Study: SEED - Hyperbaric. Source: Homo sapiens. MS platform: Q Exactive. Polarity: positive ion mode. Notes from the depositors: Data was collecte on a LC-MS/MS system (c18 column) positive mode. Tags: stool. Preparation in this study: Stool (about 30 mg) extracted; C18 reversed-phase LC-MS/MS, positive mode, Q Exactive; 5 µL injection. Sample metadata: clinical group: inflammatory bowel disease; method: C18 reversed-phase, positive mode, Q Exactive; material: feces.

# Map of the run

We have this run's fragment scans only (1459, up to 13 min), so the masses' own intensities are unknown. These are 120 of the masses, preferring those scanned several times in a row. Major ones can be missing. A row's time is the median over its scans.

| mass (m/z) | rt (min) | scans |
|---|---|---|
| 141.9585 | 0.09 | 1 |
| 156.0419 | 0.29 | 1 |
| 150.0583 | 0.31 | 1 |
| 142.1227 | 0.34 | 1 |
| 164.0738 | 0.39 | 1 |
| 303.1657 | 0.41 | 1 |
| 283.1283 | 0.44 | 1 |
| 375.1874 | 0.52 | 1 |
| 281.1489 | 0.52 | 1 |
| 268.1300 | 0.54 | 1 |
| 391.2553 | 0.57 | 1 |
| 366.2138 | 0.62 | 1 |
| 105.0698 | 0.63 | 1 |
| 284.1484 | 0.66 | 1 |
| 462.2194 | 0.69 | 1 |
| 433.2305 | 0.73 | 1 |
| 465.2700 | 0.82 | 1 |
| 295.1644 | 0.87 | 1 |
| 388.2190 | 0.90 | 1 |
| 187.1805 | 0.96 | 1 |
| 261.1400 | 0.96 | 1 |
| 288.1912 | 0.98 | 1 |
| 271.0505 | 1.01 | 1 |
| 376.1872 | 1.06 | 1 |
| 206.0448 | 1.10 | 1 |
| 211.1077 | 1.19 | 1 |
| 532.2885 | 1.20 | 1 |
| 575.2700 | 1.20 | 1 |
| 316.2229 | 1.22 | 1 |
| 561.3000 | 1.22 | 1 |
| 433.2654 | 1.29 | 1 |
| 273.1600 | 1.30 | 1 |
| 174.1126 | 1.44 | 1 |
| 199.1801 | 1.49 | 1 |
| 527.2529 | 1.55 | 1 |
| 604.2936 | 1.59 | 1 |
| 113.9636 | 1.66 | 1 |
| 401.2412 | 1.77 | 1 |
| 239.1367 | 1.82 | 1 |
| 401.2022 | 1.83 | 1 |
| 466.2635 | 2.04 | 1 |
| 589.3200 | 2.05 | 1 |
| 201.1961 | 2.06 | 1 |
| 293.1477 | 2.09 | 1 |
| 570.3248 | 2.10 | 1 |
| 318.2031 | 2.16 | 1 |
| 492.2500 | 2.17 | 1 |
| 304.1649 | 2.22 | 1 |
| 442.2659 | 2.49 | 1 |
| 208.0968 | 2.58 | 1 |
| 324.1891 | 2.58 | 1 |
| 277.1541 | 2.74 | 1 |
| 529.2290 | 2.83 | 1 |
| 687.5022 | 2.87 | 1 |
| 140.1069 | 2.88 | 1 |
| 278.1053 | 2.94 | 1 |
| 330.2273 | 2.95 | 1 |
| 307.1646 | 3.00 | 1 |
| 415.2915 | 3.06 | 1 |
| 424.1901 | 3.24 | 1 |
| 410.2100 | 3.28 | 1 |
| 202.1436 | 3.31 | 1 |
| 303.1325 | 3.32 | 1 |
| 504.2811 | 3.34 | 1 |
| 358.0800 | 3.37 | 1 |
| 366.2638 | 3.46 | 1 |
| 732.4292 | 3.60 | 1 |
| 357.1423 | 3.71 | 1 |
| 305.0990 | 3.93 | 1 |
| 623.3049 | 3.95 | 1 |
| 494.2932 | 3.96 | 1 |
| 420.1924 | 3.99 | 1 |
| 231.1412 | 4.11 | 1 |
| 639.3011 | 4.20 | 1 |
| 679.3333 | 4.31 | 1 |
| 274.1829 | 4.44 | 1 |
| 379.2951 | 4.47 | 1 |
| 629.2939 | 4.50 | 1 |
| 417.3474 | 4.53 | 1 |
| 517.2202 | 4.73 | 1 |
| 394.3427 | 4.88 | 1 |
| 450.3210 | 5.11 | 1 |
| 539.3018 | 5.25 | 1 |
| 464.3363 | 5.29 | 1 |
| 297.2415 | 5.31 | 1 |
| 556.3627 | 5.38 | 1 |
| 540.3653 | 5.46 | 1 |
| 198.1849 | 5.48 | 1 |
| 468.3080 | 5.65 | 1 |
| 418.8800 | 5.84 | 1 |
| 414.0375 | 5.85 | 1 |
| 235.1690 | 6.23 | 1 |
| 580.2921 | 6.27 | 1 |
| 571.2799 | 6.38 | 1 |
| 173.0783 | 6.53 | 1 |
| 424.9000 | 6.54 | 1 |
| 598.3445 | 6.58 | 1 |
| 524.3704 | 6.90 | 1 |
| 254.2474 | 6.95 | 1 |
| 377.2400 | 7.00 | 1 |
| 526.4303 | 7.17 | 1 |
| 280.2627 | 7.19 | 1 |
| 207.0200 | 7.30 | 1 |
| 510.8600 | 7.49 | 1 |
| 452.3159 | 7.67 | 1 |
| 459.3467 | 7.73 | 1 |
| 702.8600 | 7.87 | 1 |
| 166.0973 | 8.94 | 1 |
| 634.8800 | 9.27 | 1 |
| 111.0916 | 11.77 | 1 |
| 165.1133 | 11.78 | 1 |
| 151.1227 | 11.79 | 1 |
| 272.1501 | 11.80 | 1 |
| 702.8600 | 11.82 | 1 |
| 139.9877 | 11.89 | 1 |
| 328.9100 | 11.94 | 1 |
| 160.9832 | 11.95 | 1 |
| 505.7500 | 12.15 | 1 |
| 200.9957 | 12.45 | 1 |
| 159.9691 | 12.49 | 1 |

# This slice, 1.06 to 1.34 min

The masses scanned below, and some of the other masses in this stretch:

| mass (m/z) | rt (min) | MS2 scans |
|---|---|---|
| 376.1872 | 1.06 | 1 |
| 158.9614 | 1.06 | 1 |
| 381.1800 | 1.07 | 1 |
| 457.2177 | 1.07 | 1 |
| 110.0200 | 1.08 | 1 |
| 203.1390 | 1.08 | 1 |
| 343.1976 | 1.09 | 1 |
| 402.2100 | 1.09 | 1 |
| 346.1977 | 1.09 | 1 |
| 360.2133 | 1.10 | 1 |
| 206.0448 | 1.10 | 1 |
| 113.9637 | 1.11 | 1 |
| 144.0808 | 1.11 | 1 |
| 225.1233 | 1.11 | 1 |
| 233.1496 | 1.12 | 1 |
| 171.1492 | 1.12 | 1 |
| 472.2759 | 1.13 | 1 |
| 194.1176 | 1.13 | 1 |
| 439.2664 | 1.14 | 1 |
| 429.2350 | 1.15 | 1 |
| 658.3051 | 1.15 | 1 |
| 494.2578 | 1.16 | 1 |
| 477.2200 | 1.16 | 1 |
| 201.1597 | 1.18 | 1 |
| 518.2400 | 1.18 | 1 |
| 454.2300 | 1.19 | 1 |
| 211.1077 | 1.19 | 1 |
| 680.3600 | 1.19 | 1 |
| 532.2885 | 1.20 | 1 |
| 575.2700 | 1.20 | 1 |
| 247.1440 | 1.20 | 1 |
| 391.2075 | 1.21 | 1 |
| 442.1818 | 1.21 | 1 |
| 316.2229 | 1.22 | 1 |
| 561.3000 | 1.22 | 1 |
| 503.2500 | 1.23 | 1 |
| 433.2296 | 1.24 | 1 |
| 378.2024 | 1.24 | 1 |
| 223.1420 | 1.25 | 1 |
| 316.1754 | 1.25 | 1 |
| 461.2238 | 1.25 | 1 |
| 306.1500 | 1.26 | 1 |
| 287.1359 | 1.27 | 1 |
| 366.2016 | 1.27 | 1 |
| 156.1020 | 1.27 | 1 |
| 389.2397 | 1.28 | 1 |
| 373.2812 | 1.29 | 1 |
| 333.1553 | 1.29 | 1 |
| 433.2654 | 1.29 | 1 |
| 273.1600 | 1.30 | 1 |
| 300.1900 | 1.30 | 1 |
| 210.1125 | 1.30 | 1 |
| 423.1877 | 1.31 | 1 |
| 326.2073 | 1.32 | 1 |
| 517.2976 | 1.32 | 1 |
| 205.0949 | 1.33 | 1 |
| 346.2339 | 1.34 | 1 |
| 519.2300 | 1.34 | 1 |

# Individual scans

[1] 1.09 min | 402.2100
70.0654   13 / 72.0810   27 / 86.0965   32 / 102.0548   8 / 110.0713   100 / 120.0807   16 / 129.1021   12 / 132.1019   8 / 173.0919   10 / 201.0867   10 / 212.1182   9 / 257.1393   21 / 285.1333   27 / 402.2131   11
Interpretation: Low-mass fragments fit 173.0919 C7H13N2O3+, 132.1019 C6H14NO2+, 129.1021 C6H13N2O+, 120.0807 C8H10N+, 110.0713 C5H8N3+, 102.0548 C4H8NO2+, 86.0965 C5H12N+, 72.0810 C4H10N+, 70.0654 C4H8N+. Often a marker: 120.0807 (phenylalanine immonium), 110.0713 (histidine immonium), 86.0965 (leucine or isoleucine immonium); isomers are possible.

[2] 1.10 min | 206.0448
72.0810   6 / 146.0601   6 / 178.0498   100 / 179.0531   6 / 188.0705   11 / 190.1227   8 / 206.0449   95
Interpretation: [M+H]+ of C10H7NO4, probably xanthurenic acid, O=C(O)c1cc(O)c2cccc(O)c2n1. Class: Quinolines and derivatives.
Candidates for C10H7NO4 [M+H]+, with the chance of each: xanthurenic acid, O=C(O)c1cc(O)c2cccc(O)c2n1, p=73%; none of these, p=27%
Annotated peaks: 178.0498: C9H8NO3+ (loss of CO); 206.0449: C10H8NO4+ (precursor)

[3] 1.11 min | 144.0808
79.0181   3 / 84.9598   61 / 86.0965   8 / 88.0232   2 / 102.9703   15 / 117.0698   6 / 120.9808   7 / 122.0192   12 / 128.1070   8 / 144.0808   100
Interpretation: Best ion formula, uncertain: C10H10N+.

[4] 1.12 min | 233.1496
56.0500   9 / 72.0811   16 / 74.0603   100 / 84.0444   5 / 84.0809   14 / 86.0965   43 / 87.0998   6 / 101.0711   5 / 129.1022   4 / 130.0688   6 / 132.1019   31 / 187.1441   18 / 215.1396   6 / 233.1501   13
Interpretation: Ion C10H21N2O4+, likely [M+H]+ of C10H20N2O4; structure open. Class: Carboxylic acids and derivatives.
Annotated peaks: 56.0500: C3H6N+; 72.0811: C4H10N+; 74.0603: C3H8NO+; 84.0444: C4H6NO+; 84.0809: C5H10N+; 86.0965: C5H12N+; 101.0711: C4H9N2O+; 129.1022: C6H13N2O+; 132.1019: C6H14NO2+; 187.1441: C9H19N2O2+ (loss of CH2O2); 215.1396: C10H19N2O3+ (loss of H2O); 233.1501: C10H21N2O4+ (precursor)

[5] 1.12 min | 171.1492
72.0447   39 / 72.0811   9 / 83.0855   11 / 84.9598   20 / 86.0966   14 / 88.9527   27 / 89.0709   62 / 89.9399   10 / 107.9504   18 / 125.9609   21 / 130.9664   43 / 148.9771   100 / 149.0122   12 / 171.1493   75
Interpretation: Ion C9H19N2O+, likely [M+H]+ of C9H18N2O; structure open. Some main peaks are unassigned, so the spectrum may be mixed.

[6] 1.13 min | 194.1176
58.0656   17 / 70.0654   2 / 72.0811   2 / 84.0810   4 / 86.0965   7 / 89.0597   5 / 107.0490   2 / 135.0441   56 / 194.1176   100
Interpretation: Tentatively (4-carboxyphenyl)methyl-trimethylazanium, C[N+](C)(C)Cc1ccc(C(=O)O)cc1 (C11H16NO2, [M]+).
Candidates for C11H16NO2 [M]+, with the chance of each: (4-carboxyphenyl)methyl-trimethylazanium, C[N+](C)(C)Cc1ccc(C(=O)O)cc1, p=55%; (3-carboxyphenyl)methyl-trimethylazanium, C[N+](C)(C)Cc1cccc(C(=O)O)c1, p=6%; none of these, p=39%
Annotated peaks: 58.0656: C3H8N+; 70.0654: C4H8N+; 72.0811: C4H10N+; 84.0810: C5H10N+; 86.0965: C5H12N+; 107.0490: C7H7O+ (loss of C4H9NO); 135.0441: C8H7O2+ (loss of C3H9N); 194.1176: C11H16NO2+ (precursor)

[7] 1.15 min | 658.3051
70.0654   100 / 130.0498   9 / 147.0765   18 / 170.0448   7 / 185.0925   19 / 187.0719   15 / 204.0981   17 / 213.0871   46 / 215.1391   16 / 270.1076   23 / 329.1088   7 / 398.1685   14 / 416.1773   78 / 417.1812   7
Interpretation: [M+H]+ of C27H43N7O12; a weak lead is CC(C)CC(NC(=O)C(N)CCC(=O)O)C(=O)N1CCCC1C(=O)NC(CC(=O)O)C(=O)NCC(=O)NC(CCC(N)=O)C(=O)O or something close to it. Class: Polypeptides.
Candidates for C27H43N7O12 [M+H]+, with the chance of each: CC(C)CC(NC(=O)C(N)CCC(=O)O)C(=O)N1CCCC1C(=O)NC(CC(=O)O)C(=O)NCC(=O)NC(CCC(N)=O)C(=O)O, p=38%; CCC(C)C(NC(=O)C(N)CCC(=O)O)C(=O)N1CCCC1C(=O)NC(CC(=O)O)C(=O)NCC(=O)NC(CCC(N)=O)C(=O)O (in silico), p=7%; none of these, p=55%
Annotated peaks: 70.0654: C4H8N+; 130.0498: C5H8NO3+; 147.0765: C5H11N2O3+; 170.0448: C7H8NO4+; 185.0925: C8H13N2O3+; 204.0981: C7H14N3O4+; 213.0871: C9H13N2O4+; 215.1391: C10H19N2O3+; 270.1076: C11H16N3O5+

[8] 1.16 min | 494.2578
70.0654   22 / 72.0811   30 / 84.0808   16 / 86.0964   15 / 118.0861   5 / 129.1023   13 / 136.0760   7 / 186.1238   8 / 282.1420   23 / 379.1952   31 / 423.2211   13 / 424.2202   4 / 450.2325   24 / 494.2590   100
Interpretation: Best ion formula, uncertain: C21H37N5NaO7+. Another ion of the same compound would help confirm this.
Annotated peaks: 70.0654: C4H8N+; 72.0811: C4H10N+; 84.0808: C5H10N+; 86.0964: C5H12N+; 118.0861: C5H12NO2+; 129.1023: C6H13N2O+; 136.0760: C8H10NO+; 186.1238: C8H16N3O2+; 282.1420: C11H21N3NaO4+; 379.1952: C16H28N4NaO5+; 423.2211: C18H32N4NaO6+ (loss of C3H5NO); 424.2202: C19H30N5O6+; 450.2325: C19H33N5NaO6+ (loss of C2H4O); 494.2590: C21H37N5NaO7+ (precursor)

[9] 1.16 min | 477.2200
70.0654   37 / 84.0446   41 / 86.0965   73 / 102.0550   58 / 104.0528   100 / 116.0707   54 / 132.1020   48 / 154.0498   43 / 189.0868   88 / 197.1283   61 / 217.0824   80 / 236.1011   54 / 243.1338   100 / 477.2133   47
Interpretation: Best ion formula, uncertain: C19H33N4O10+.
Annotated peaks: 70.0654: C4H8N+; 84.0446: C4H6NO+; 86.0965: C5H12N+; 102.0550: C4H8NO2+; 116.0707: C5H10NO2+; 132.1020: C6H14NO2+; 154.0498: C7H8NO3+; 189.0868: C7H13N2O4+; 197.1283: C10H17N2O2+; 217.0824: C8H13N2O5+; 243.1338: C11H19N2O4+

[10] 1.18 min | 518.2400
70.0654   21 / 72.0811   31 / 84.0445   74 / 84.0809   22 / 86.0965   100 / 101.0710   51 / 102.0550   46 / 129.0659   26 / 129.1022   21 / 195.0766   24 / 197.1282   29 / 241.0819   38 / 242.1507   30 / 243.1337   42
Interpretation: Low-mass fragments fit 129.1022 C6H13N2O+, 129.0659 C5H9N2O2+, 102.0550 C4H8NO2+, 101.0710 C4H9N2O+, 86.0965 C5H12N+, 84.0809 C5H10N+, 84.0445 C4H6NO+, 72.0811 C4H10N+, 70.0654 C4H8N+. Often a marker: 86.0965 (leucine or isoleucine immonium), 84.0809 (lysine or pipecolate immonium), 84.0445 (glutamate or glutamine fragment); isomers are possible.

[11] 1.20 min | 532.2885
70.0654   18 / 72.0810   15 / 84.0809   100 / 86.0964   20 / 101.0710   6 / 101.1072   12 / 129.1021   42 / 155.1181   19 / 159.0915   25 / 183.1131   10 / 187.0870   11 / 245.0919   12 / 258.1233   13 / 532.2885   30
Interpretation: Low-mass fragments fit 159.0915 C10H11N2+, 155.1181 C8H15N2O+, 129.1021 C6H13N2O+, 101.1072 C5H13N2+, 101.0710 C4H9N2O+, 86.0964 C5H12N+, 84.0809 C5H10N+, 72.0810 C4H10N+, 70.0654 C4H8N+. Often a marker: 159.0915 (tryptophan immonium), 86.0964 (leucine or isoleucine immonium), 84.0809 (lysine or pipecolate immonium); isomers are possible.

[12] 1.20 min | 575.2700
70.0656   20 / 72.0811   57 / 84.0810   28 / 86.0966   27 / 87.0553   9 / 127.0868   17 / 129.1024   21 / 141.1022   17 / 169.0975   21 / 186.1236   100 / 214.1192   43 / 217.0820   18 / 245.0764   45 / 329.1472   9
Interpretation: Low-mass fragments fit 169.0975 C8H13N2O2+, 141.1022 C7H13N2O+, 129.1024 C6H13N2O+, 127.0868 C6H11N2O+, 87.0553 C3H7N2O+, 86.0966 C5H12N+, 84.0810 C5H10N+, 72.0811 C4H10N+, 70.0656 C4H8N+. Often a marker: 86.0966 (leucine or isoleucine immonium), 84.0810 (lysine or pipecolate immonium), 70.0656 (proline immonium); isomers are possible. Formula candidates: C28H39N4O9+, score 0.08.

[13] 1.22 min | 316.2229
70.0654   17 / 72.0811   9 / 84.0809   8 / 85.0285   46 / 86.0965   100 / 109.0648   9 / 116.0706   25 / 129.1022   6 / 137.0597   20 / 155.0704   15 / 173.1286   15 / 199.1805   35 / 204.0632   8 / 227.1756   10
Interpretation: Ion C15H30N3O4+, likely [M+H]+ of C15H29N3O4; structure open.
Annotated peaks: 70.0654: C4H8N+; 72.0811: C4H10N+; 84.0809: C5H10N+; 85.0285: C4H5O2+; 86.0965: C5H12N+; 109.0648: C7H9O+; 116.0706: C5H10NO2+; 129.1022: C6H13N2O+; 137.0597: C8H9O2+; 155.0704: C8H11O3+; 173.1286: C8H17N2O2+; 199.1805: C11H23N2O+; 227.1756: C12H23N2O2+ (loss of C3H7NO2)

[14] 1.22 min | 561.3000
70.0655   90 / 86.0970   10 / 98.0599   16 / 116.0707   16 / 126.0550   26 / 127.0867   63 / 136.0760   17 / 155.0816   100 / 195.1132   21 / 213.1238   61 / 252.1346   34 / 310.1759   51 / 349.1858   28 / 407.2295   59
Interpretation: Ion C27H41N6O7+, likely [M+H]+ of C27H40N6O7; structure open. Class: Polypeptides.
Candidates for C27H40N6O7 [M+H]+, with the chance of each: NCC(=O)N1CCCC1C(=O)N1CCCC1C(=O)N1CCCC1C(=O)N1CCCC1C(=O)N1CCCC1C(=O)O, p=47%; O=C(NCC(=O)N1CCCC1C(=O)N1CCCC1C(=O)N1CCCC1C(=O)N1CCCC1C(=O)O)C1CCCN1 (in silico), p=3%; none of these, p=50%
Annotated peaks: 70.0655: C4H8N+; 86.0970: C5H12N+; 98.0599: C5H8NO+; 116.0707: C5H10NO2+; 126.0550: C6H8NO2+; 127.0867: C6H11N2O+; 136.0760: C8H10NO+; 155.0816: C7H11N2O2+; 195.1132: C10H15N2O2+; 213.1238: C10H17N2O3+; 252.1346: C12H18N3O3+; 310.1759: C15H24N3O4+; 349.1858: C17H25N4O4+; 407.2295: C20H31N4O5+

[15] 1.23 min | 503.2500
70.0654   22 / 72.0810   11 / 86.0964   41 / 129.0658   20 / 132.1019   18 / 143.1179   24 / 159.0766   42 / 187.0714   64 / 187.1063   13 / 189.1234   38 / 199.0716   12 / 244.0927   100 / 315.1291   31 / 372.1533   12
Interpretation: Low-mass fragments fit 159.0766 C6H11N2O3+, 143.1179 C7H15N2O+, 132.1019 C6H14NO2+, 129.0658 C5H9N2O2+, 86.0964 C5H12N+, 72.0810 C4H10N+, 70.0654 C4H8N+. Often a marker: 86.0964 (leucine or isoleucine immonium), 70.0654 (proline immonium); isomers are possible. Formula candidates: C25H35N4O7+, score 0.15.

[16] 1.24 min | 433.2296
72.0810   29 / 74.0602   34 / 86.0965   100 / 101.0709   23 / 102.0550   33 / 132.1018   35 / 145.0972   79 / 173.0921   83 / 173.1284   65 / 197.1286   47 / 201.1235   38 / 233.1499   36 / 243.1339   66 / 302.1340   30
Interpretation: Ion C18H33N4O8+, likely [M+H]+ of C18H32N4O8; structure open.
Annotated peaks: 72.0810: C4H10N+; 74.0602: C3H8NO+; 86.0965: C5H12N+; 101.0709: C4H9N2O+; 102.0550: C4H8NO2+; 132.1018: C6H14NO2+; 145.0972: C6H13N2O2+; 173.0921: C7H13N2O3+; 173.1284: C8H17N2O2+; 197.1286: C10H17N2O2+; 201.1235: C9H17N2O3+; 233.1499: C10H21N2O4+; 243.1339: C11H19N2O4+; 302.1340: C12H20N3O6+

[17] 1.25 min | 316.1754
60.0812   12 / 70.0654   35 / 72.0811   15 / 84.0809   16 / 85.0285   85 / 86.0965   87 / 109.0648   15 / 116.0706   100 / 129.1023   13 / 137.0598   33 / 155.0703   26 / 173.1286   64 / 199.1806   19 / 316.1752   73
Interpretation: acylcarnitine; CAR 8:2;O2; C15H25NO6; [M+H]+. The places of the oxygens and of any double bond are not determined.
Annotated peaks: 60.0812: C3H10N+; 70.0654: C4H8N+; 72.0811: C4H10N+; 84.0809: C5H10N+; 85.0285: C4H5O2+; 86.0965: C5H12N+; 109.0648: C7H9O+; 116.0706: C5H10NO2+; 137.0598: C8H9O2+; 155.0703: C8H11O3+; 316.1752: C15H26NO6+ (precursor)

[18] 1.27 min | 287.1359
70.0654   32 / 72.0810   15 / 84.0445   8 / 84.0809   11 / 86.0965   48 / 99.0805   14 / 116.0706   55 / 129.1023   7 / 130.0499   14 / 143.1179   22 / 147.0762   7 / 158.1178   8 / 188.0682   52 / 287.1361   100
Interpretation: Best ion formula, uncertain: C14H20N2NaO3+. Another ion of the same compound would help confirm this.
Annotated peaks: 70.0654: C4H8N+; 72.0810: C4H10N+; 84.0445: C4H6NO+; 84.0809: C5H10N+; 86.0965: C5H12N+; 99.0805: C6H11O+; 116.0706: C5H10NO2+; 129.1023: C6H13N2O+; 130.0499: C5H8NO3+; 143.1179: C7H15N2O+; 147.0762: C5H11N2O3+; 158.1178: C8H16NO2+; 188.0682: C9H11NNaO2+ (loss of C5H9NO); 287.1361: C14H20N2NaO3+ (precursor)

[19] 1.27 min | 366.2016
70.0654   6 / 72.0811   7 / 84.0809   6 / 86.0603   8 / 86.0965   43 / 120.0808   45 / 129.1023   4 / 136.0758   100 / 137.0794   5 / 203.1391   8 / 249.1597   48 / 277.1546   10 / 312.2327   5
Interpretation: [M+H]+ of C18H27N3O5; a weak lead is Tyr-Ile-Ala, CCC(C)C(NC(=O)C(N)Cc1ccc(O)cc1)C(=O)NC(C)C(=O)O or something close to it.
Annotated peaks: 70.0654: C4H8N+; 72.0811: C4H10N+; 84.0809: C5H10N+; 86.0603: C4H8NO+; 86.0965: C5H12N+; 120.0808: C8H10N+; 129.1023: C6H13N2O+; 136.0758: C8H10NO+; 203.1391: C9H19N2O3+; 249.1597: C14H21N2O2+; 277.1546: C15H21N2O3+ (loss of C3H7NO2)

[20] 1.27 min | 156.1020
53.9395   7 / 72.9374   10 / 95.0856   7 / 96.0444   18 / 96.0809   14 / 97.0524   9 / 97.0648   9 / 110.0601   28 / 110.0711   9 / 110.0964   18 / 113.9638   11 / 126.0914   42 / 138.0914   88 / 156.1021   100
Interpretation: Ion formula C8H14NO2+; adduct and structure open.
Annotated peaks: 95.0856: C7H11+ (loss of CH3NO2); 96.0444: C5H6NO+ (loss of C3H8O); 96.0809: C6H10N+ (loss of C2H4O2); 97.0648: C6H9O+ (loss of C2H5NO); 110.0601: C6H8NO+ (loss of C2H6O); 110.0964: C7H12N+ (loss of CH2O2); 126.0914: C7H12NO+ (loss of CH2O); 138.0914: C8H12NO+ (loss of H2O); 156.1021: C8H14NO2+ (precursor)

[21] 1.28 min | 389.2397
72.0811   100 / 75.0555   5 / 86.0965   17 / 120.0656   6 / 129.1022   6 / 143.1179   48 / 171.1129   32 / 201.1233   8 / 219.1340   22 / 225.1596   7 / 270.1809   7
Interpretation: Ion C17H33N4O6+, likely [M+H]+ of C17H32N4O6; structure open. Class: Polypeptides.
Candidates for C17H32N4O6 [M+H]+, with the chance of each: CCC(C)C(NC(=O)CN)C(=O)NC(C(=O)NC(C(=O)O)C(C)O)C(C)C (in silico), p=13%; none of these, p=87%
Annotated peaks: 72.0811: C4H10N+; 75.0555: C2H7N2O+; 86.0965: C5H12N+; 120.0656: C4H10NO3+; 129.1022: C6H13N2O+; 143.1179: C7H15N2O+; 171.1129: C8H15N2O2+; 201.1233: C9H17N2O3+; 219.1340: C9H19N2O4+; 225.1596: C12H21N2O2+; 270.1809: C13H24N3O3+

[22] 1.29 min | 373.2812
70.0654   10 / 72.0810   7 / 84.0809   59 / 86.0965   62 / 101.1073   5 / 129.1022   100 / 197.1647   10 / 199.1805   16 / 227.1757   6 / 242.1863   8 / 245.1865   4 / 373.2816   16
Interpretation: Ion C18H37N4O4+, likely [M+H]+ of C18H36N4O4; structure open. Class: Polypeptides.
Candidates for C18H36N4O4 [M+H]+, with the chance of each: Lys-Leu-Leu, CC(C)CC(NC(=O)C(CC(C)C)NC(=O)C(N)CCCCN)C(=O)O, p=8%; Lys-Leu-Ile, CCC(C)C(NC(=O)C(CC(C)C)NC(=O)C(N)CCCCN)C(=O)O, p=4%; Lys-Ile-Leu, CCC(C)C(NC(=O)C(N)CCCCN)C(=O)NC(CC(C)C)C(=O)O, p=4%; Lys-Ile-Ile, CCC(C)C(NC(=O)C(NC(=O)C(N)CCCCN)C(C)CC)C(=O)O, p=4%; none of these, p=80%
Annotated peaks: 70.0654: C4H8N+; 72.0810: C4H10N+; 84.0809: C5H10N+; 86.0965: C5H12N+; 101.1073: C5H13N2+; 129.1022: C6H13N2O+; 197.1647: C11H21N2O+; 199.1805: C11H23N2O+; 227.1757: C12H23N2O2+; 242.1863: C12H24N3O2+; 245.1865: C12H25N2O3+; 373.2816: C18H37N4O4+ (precursor)

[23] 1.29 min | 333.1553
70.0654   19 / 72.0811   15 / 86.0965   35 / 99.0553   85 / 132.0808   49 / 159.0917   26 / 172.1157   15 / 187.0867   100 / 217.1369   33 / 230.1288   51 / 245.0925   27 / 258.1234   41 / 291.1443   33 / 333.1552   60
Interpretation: [M+H]+ of C16H20N4O4; a weak lead is CC(N)C(=O)NC(Cc1c[nH]c2ccccc12)C(=O)NCC(=O)O or something close to it.
Annotated peaks: 70.0654: C4H8N+; 72.0811: C4H10N+; 86.0965: C5H12N+; 99.0553: C4H7N2O+; 132.0808: C9H10N+; 159.0917: C10H11N2+; 187.0867: C11H11N2O+; 230.1288: C13H16N3O+; 245.0925: C13H13N2O3+ (loss of C3H8N2O); 258.1234: C14H16N3O2+ (loss of C2H5NO2); 291.1443: C14H19N4O3+ (loss of C2H2O); 333.1552: C16H21N4O4+ (precursor)

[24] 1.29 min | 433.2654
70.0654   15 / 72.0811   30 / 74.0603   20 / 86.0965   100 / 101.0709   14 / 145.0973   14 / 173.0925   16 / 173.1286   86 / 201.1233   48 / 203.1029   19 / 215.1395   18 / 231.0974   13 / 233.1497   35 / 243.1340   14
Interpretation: Ion C19H37N4O7+, likely [M+H]+ of C19H36N4O7; structure open.
Candidates for C19H36N4O7 [M+H]+, with the chance of each: CC(C)CC(NC(=O)C(NC(=O)C(N)C(C)O)C(C)C)C(=O)NC(C(=O)O)C(C)O (in silico), p=8%; CCC(C)C(NC(=O)C(NC(=O)C(N)C(C)O)C(C)C)C(=O)NC(C(=O)O)C(C)O (in silico), p=3%; none of these, p=89%
Annotated peaks: 70.0654: C4H8N+; 72.0811: C4H10N+; 74.0603: C3H8NO+; 86.0965: C5H12N+; 101.0709: C4H9N2O+; 145.0973: C6H13N2O2+; 173.0925: C7H13N2O3+; 173.1286: C8H17N2O2+; 201.1233: C9H17N2O3+; 203.1029: C8H15N2O4+; 215.1395: C10H19N2O3+; 231.0974: C9H15N2O5+; 233.1497: C10H21N2O4+; 243.1340: C11H19N2O4+

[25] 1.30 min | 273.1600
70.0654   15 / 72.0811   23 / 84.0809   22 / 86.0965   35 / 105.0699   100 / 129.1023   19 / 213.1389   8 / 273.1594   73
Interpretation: Best ion formula, uncertain: C16H21N2O2+.
Annotated peaks: 70.0654: C4H8N+; 72.0811: C4H10N+; 84.0809: C5H10N+; 86.0965: C5H12N+; 105.0699: C8H9+; 129.1023: C6H13N2O+; 213.1389: C14H17N2+ (loss of C2H4O2); 273.1594: C16H21N2O2+ (precursor)

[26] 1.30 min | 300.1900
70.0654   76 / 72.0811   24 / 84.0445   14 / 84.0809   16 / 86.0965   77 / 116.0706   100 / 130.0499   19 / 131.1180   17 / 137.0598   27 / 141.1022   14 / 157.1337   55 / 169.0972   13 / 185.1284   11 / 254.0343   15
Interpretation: [M+H]+ of C14H25N3O4; a weak lead is Ala-Ile-Pro, CCC(C)C(NC(=O)C(C)N)C(=O)N1CCCC1C(=O)O or something close to it. Class: Carboxylic acids and derivatives.
Candidates for C14H25N3O4 [M+H]+, with the chance of each: Ala-Ile-Pro, CCC(C)C(NC(=O)C(C)N)C(=O)N1CCCC1C(=O)O, p=30%; Ala-Leu-Pro, CC(C)CC(NC(=O)C(C)N)C(=O)N1CCCC1C(=O)O, p=4%; Leu-Ala-Pro, CC(C)CC(N)C(=O)NC(C)C(=O)N1CCCC1C(=O)O, p=3%; none of these, p=63%
Annotated peaks: 70.0654: C4H8N+; 72.0811: C4H10N+; 84.0445: C4H6NO+; 84.0809: C5H10N+; 86.0965: C5H12N+; 116.0706: C5H10NO2+; 130.0499: C5H8NO3+; 131.1180: C6H15N2O+; 137.0598: C8H9O2+; 141.1022: C7H13N2O+; 157.1337: C8H17N2O+; 169.0972: C8H13N2O2+; 185.1284: C9H17N2O2+

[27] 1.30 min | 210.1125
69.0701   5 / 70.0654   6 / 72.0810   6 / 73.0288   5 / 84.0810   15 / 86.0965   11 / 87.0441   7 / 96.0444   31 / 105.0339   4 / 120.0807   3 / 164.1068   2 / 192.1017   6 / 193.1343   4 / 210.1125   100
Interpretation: Best ion formula, uncertain: C11H16NO3+.
Annotated peaks: 69.0701: C5H9+; 70.0654: C4H8N+; 72.0810: C4H10N+; 73.0288: C3H5O2+; 84.0810: C5H10N+; 86.0965: C5H12N+; 87.0441: C4H7O2+; 96.0444: C5H6NO+; 105.0339: C7H5O+; 120.0807: C8H10N+ (loss of C3H6O3); 164.1068: C10H14NO+ (loss of CH2O2); 192.1017: C11H14NO2+ (loss of H2O); 210.1125: C11H16NO3+ (precursor)

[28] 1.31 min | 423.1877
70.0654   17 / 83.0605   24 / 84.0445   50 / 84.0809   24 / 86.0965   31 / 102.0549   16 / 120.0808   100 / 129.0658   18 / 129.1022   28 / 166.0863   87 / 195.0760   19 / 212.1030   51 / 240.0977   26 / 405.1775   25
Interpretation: Ion C19H27N4O7+, likely [M+H]+ of C19H26N4O7; structure open.
Candidates for C19H26N4O7 [M+H]+, with the chance of each: Gln-Glu-Phe, NC(=O)CCC(N)C(=O)NC(CCC(=O)O)C(=O)NC(Cc1ccccc1)C(=O)O, p=27%; Glu-Gln-Phe, NC(=O)CCC(NC(=O)C(N)CCC(=O)O)C(=O)NC(Cc1ccccc1)C(=O)O, p=10%; none of these, p=63%
Annotated peaks: 70.0654: C4H8N+; 83.0605: C4H7N2+; 84.0445: C4H6NO+; 84.0809: C5H10N+; 86.0965: C5H12N+; 102.0549: C4H8NO2+; 120.0808: C8H10N+; 129.0658: C5H9N2O2+; 129.1022: C6H13N2O+; 166.0863: C9H12NO2+; 195.0760: C9H11N2O3+; 212.1030: C9H14N3O3+; 240.0977: C10H14N3O4+; 405.1775: C19H25N4O6+ (loss of H2O)

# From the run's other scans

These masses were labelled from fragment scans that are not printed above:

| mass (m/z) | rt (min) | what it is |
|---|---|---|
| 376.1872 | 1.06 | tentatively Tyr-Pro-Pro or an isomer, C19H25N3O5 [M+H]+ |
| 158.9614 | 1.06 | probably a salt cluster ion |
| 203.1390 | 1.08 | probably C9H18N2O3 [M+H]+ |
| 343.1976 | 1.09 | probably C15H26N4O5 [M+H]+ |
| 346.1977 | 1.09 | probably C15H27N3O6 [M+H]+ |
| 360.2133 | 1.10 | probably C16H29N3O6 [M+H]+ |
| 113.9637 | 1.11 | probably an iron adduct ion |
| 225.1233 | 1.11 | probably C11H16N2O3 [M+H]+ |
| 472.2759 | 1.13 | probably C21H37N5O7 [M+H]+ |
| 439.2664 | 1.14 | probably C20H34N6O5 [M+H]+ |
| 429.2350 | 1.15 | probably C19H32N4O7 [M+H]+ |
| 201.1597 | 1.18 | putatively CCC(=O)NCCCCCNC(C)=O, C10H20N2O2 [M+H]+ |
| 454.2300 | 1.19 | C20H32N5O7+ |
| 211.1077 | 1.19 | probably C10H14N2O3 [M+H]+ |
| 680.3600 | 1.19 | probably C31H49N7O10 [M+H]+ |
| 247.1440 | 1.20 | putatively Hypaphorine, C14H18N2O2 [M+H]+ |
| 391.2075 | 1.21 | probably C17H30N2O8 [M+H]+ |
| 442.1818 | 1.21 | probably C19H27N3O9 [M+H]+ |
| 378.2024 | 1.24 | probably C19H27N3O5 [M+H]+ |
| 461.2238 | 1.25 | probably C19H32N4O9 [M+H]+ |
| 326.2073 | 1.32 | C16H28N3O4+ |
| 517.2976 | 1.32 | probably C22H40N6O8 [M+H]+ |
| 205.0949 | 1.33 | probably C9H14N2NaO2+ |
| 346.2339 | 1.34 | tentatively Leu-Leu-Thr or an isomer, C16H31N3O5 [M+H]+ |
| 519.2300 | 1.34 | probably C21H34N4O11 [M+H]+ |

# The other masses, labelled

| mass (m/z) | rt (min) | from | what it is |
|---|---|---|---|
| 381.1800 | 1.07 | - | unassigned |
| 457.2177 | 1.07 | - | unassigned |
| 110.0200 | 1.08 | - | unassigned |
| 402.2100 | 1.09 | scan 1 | unassigned |
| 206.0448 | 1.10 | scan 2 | likely xanthurenic acid, C10H7NO4 [M+H]+ |
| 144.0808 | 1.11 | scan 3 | tentatively C10H10N+ |
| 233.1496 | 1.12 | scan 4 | probably C10H20N2O4 [M+H]+ |
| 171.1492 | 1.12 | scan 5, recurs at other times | probably C9H18N2O [M+H]+ (the spectrum may be mixed) (perhaps background, or a peak's tail) |
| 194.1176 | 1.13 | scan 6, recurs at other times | tentatively (4-carboxyphenyl)methyl-trimethylazanium, C11H16NO2 [M]+, usually a lab contaminant (perhaps background, or a peak's tail) |
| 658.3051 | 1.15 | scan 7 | tentatively CC(C)CC(NC(=O)C(N)CCC(=O)O)C(=O)N1CCCC1C(=O)NC(CC(=O)O)C(=O)NCC(=O)NC(CCC(N)=O)C(=O)O or an isomer, C27H43N7O12 [M+H]+ |
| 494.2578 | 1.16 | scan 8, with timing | probably [M+Na]+ of the molecule that gives 472.2759 (C21H37N5O7) |
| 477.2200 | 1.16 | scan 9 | tentatively C19H33N4O10+ |
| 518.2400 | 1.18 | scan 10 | unassigned |
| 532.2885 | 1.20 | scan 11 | unassigned |
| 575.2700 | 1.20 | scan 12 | unassigned |
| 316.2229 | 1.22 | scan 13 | probably C15H29N3O4 [M+H]+ |
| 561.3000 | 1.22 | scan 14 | probably C27H40N6O7 [M+H]+ |
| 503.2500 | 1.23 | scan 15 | unassigned |
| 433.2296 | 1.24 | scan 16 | probably C18H32N4O8 [M+H]+ |
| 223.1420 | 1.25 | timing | probably [M+Na]+ of the molecule that gives 201.1597 (putatively CCC(=O)NCCCCCNC(C)=O) |
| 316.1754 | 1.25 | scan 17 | CAR 8:2;O2, C15H25NO6 [M+H]+ |
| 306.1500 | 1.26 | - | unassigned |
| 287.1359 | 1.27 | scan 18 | tentatively C14H20N2NaO3+ |
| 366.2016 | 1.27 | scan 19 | tentatively Tyr-Ile-Ala or an isomer, C18H27N3O5 [M+H]+ |
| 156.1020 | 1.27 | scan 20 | C8H14NO2+ |
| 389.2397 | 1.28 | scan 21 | probably C17H32N4O6 [M+H]+ |
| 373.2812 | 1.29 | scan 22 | probably C18H36N4O4 [M+H]+ |
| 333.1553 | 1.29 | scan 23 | tentatively CC(N)C(=O)NC(Cc1c[nH]c2ccccc12)C(=O)NCC(=O)O or an isomer, C16H20N4O4 [M+H]+ |
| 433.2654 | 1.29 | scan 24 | probably C19H36N4O7 [M+H]+ |
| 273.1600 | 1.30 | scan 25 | tentatively C16H21N2O2+ |
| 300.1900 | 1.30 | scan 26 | tentatively Ala-Ile-Pro or an isomer, C14H25N3O4 [M+H]+ |
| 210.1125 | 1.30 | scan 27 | tentatively C11H16NO3+ |
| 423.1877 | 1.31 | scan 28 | probably C19H26N4O7 [M+H]+ |

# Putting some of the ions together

- At 1.13 min, 2 masses probably come from one molecule, C21H37N5O7: 472.2759 [M+H]+ and 494.2578 [M+Na]+.
- At 1.18 min, 2 masses probably come from one molecule, putatively CCC(=O)NCCCCCNC(C)=O (C10H20N2O2): 201.1597 [M+H]+ and 223.1420 [M+Na]+.